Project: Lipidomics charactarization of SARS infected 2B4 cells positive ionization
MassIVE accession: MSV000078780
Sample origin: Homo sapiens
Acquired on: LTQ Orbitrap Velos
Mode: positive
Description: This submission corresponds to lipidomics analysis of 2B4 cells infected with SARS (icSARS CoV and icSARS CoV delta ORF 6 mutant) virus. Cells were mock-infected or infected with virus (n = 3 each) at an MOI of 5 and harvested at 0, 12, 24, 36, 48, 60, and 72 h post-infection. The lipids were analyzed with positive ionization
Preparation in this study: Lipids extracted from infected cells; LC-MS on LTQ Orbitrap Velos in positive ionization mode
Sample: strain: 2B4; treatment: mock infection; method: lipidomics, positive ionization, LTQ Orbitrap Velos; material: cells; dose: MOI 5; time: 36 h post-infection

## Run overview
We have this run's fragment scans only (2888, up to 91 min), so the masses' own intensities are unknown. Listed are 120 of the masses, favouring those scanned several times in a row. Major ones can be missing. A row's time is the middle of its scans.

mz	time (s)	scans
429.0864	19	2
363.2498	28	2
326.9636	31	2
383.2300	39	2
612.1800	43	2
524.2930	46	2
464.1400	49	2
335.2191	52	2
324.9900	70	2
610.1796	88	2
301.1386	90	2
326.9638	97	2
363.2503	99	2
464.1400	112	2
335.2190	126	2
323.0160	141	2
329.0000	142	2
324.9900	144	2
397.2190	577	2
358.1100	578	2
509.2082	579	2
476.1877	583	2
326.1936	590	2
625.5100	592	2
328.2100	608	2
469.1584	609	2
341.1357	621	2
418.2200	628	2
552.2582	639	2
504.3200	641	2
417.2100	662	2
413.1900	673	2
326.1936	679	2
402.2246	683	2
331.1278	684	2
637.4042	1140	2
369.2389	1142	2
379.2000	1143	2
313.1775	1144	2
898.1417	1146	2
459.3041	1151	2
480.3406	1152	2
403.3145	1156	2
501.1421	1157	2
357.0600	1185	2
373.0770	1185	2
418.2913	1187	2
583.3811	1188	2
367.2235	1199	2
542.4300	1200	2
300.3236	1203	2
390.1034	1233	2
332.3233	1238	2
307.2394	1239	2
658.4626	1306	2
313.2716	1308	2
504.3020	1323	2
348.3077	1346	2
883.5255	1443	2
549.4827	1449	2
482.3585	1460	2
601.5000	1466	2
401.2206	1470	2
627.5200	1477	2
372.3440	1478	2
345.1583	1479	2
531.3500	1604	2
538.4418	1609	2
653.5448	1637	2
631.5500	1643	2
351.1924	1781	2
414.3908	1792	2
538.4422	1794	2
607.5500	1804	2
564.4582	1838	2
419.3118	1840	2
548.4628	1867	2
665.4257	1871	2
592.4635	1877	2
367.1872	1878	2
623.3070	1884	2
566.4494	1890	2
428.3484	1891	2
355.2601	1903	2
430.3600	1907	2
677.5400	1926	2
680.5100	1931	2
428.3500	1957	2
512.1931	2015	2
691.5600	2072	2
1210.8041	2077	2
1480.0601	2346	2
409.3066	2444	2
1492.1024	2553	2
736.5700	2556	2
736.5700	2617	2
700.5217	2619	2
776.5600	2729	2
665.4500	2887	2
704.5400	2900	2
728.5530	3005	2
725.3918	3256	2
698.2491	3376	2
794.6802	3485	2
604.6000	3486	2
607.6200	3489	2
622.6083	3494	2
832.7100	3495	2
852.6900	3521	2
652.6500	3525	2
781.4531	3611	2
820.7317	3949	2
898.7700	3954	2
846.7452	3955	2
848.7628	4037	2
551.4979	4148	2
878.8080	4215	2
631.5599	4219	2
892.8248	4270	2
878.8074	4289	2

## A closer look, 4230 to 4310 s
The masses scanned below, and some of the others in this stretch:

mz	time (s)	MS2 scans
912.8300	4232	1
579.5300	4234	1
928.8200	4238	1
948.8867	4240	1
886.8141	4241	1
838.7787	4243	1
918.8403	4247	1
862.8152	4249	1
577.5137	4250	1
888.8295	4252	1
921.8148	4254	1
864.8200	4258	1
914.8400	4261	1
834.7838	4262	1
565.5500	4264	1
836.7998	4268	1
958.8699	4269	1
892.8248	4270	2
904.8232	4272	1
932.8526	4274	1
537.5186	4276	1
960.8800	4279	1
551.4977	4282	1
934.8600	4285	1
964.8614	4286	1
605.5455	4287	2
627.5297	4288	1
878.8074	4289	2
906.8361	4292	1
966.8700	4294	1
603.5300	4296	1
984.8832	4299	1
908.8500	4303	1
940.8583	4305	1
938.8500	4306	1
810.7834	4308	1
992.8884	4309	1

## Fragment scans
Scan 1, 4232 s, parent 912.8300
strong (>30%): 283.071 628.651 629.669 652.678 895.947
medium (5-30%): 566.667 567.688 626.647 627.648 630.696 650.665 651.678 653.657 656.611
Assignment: Best ion formula, uncertain: C59H110NO5+. A better scan would help confirm this.

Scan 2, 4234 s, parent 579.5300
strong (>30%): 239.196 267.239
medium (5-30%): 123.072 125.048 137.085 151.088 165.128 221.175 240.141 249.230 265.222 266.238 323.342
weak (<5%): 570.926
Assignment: Composition C37H71O4+; not identified further. A better scan would help confirm this.

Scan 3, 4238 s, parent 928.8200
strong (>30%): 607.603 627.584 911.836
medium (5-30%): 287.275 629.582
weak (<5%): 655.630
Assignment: Best ion formula, uncertain: C59H110NO6+.

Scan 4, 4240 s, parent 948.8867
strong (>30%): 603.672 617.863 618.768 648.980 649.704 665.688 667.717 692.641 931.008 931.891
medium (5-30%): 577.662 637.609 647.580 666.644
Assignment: Composition C60H118NO6+; not identified further.

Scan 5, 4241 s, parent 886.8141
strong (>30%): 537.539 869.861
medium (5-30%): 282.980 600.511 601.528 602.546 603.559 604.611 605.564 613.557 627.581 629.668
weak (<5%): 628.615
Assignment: Best ion formula, uncertain: C57H108NO5+. A better scan would help confirm this.

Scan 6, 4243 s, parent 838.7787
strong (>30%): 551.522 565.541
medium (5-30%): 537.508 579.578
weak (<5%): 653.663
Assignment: Composition C52H104NO6+; not identified further.

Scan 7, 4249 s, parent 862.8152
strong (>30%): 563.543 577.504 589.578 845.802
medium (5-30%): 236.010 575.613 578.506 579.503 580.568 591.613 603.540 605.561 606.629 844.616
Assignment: Composition C55H108NO5+; not identified further.

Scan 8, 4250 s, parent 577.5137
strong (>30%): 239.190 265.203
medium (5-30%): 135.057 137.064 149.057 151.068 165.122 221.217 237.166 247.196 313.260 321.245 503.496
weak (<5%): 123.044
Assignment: Composition C37H69O4+; not identified further. A better scan would help confirm this.

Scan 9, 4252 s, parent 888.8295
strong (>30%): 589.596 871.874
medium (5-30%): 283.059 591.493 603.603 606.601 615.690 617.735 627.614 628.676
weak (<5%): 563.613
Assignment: Best ion formula, uncertain: C57H110NO5+. A better scan would help confirm this.

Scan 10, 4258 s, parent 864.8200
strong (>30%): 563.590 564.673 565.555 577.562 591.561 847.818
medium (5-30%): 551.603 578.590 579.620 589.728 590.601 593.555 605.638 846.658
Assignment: Best ion formula, uncertain: C55H108NO5+. The selected precursor is its M+2 isotope peak.

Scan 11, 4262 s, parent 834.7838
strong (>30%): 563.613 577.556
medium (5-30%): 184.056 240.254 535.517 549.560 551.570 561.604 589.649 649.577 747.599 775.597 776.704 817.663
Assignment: Best ion formula, uncertain: C53H104NO5+.

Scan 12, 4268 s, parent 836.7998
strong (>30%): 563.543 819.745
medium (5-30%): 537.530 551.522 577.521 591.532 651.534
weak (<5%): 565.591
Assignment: Best ion formula, uncertain: C53H106NO5+.

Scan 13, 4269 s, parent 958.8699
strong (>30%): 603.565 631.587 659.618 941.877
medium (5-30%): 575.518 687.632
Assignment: Composition C61H116NO6+; not identified further. Class: Glycerolipids. A better scan would help confirm this.
Peak assignments:
  575.518 C34H71O6+
  603.565 C40H75O3+
  631.587 C41H77NO3+•
  659.618 C43H81NO3+•

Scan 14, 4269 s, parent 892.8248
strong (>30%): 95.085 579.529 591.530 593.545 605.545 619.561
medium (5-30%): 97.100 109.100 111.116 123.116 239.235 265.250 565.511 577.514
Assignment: Lipid: TG 53:1 (C56H106O6, [M+NH4]+).
Peak assignments:
  95.085 C7H11+
  97.100 C7H13+
  109.100 C8H13+
  111.116 C8H15+
  123.116 C9H15+
  239.235 C16H31O+
  265.250 C18H33O+
  577.514 C37H69O4+
  579.529 C37H71O4+
  591.530 C38H71O4+
  593.545 C38H73O4+
  605.545 C39H73O4+
  619.561 C40H75O4+

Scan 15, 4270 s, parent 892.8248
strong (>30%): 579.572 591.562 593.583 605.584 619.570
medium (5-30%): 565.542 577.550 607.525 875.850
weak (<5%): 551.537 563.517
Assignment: Best ion formula, uncertain: C56H110NO6+. A better scan would help confirm this.

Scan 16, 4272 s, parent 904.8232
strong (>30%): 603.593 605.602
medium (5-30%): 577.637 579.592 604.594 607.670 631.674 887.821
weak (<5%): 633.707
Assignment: Best ion formula, uncertain: C57H110NO6+.

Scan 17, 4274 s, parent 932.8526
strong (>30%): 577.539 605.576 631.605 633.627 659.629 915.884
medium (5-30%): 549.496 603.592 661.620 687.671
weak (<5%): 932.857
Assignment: Composition C59H114NO6+; not identified further. A better scan would help confirm this.

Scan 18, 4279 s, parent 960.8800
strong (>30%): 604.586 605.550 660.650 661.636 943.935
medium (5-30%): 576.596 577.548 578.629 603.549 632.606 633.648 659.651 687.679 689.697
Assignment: Best ion formula, uncertain: C61H116NO6+. The selected precursor is its M+2 isotope peak.

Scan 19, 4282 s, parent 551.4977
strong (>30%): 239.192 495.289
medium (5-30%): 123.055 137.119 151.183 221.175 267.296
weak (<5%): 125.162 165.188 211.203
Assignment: Best ion formula, uncertain: C35H67O4+. A better scan would help confirm this.

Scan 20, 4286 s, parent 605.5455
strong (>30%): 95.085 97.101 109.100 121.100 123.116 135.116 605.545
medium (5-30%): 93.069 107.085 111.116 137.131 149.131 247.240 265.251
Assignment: Composition C39H73O4+; not identified further. Class: Glycerolipids.
Peak assignments:
  93.069 C7H9+
  95.085 C7H11+
  97.101 C7H13+
  107.085 C8H11+
  109.100 C8H13+
  111.116 C8H15+
  121.100 C9H13+
  123.116 C9H15+
  135.116 C10H15+
  137.131 C10H17+
  149.131 C11H17+
  247.240 C18H31+
  265.251 C18H33O+
  605.545 C39H73O4+ (precursor)

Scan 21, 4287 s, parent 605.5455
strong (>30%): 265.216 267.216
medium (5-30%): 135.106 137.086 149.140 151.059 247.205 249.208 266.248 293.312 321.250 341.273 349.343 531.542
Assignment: Best ion formula, uncertain: C39H73O4+.

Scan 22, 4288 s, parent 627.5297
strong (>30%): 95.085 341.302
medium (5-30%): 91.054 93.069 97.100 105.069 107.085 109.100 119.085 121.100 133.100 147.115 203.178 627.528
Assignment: C41H71O4+; most likely C41H72O5 as [M+H-H2O]+. No structure assigned. Class: Glycerolipids.
Peak assignments:
  91.054 C7H7+
  93.069 C7H9+
  95.085 C7H11+
  97.100 C7H13+
  105.069 C8H9+
  107.085 C8H11+
  109.100 C8H13+
  119.085 C9H11+
  121.100 C9H13+
  133.100 C10H13+
  147.115 C11H15+
  203.178 C15H23+
  341.302 C21H41O3+
  627.528 C41H71O4+ (precursor)

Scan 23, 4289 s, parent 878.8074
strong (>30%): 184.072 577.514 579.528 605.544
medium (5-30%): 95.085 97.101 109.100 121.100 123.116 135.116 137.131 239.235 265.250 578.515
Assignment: Level 3: TG 52:1 | C55H104O6 | [M+NH4]+.
Peak assignments:
  95.085 C7H11+
  97.101 C7H13+
  109.100 C8H13+
  121.100 C9H13+
  123.116 C9H15+
  135.116 C10H15+
  137.131 C10H17+
  239.235 C16H31O+
  265.250 C18H33O+
  577.514 C37H69O4+

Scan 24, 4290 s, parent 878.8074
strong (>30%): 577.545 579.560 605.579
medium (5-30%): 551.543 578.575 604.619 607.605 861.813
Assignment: Best ion formula, uncertain: C55H108NO6+. A better scan would help confirm this.

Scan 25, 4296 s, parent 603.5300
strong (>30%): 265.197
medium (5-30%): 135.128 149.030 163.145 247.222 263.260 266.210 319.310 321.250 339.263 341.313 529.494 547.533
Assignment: Best ion formula, uncertain: C39H71O4+. A better scan would help confirm this.

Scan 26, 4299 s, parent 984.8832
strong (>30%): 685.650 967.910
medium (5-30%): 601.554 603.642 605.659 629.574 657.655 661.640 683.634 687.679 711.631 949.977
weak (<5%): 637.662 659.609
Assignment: Best ion formula, uncertain: C63H118NO6+. A better scan would help confirm this.

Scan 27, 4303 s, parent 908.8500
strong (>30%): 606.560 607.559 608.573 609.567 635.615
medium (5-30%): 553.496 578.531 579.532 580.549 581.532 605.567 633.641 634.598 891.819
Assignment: Best ion formula, uncertain: C57H112NO6+. The selected precursor is its M+2 isotope peak.

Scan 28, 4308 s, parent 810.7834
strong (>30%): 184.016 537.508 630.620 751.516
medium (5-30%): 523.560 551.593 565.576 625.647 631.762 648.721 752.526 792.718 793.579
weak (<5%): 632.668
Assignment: Best ion formula, uncertain: C51H104NO5+.

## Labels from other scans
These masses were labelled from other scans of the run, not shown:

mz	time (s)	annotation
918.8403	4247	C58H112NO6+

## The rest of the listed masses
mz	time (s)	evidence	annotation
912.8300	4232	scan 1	tentatively C59H110NO5+
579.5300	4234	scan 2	probably C37H71O4+
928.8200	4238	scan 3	tentatively C59H110NO6+
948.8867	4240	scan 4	probably C60H118NO6+
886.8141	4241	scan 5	tentatively C57H108NO5+
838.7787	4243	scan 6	probably C52H104NO6+
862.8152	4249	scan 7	probably C55H108NO5+
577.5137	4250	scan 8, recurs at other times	probably C37H69O4+ (perhaps background, or a peak's tail)
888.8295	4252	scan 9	tentatively C57H110NO5+
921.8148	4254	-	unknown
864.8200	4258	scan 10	perhaps an isotope peak of C55H108NO5+
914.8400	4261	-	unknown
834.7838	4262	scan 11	tentatively C53H104NO5+
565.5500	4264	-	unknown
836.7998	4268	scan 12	tentatively C53H106NO5+
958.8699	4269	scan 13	probably C61H116NO6+
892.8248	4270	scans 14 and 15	TG 53:1, C56H106O6 [M+NH4]+
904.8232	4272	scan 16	tentatively C57H110NO6+
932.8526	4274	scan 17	probably C59H114NO6+
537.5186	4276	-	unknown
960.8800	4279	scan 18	perhaps an isotope peak of C61H116NO6+
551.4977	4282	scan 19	tentatively C35H67O4+
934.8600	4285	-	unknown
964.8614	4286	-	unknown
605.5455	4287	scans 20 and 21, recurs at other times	C39H73O4+ (perhaps background, or a peak's tail)
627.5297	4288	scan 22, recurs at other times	probably C41H72O5 [M+H-H2O]+ (perhaps background, or a peak's tail)
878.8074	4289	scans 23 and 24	TG 52:1, C55H104O6 [M+NH4]+
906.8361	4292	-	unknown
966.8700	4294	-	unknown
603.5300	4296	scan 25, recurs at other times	tentatively C39H71O4+ (perhaps background, or a peak's tail)
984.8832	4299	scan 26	tentatively C63H118NO6+
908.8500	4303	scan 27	perhaps an isotope peak of C57H112NO6+
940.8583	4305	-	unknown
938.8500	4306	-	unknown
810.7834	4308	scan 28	tentatively C51H104NO5+
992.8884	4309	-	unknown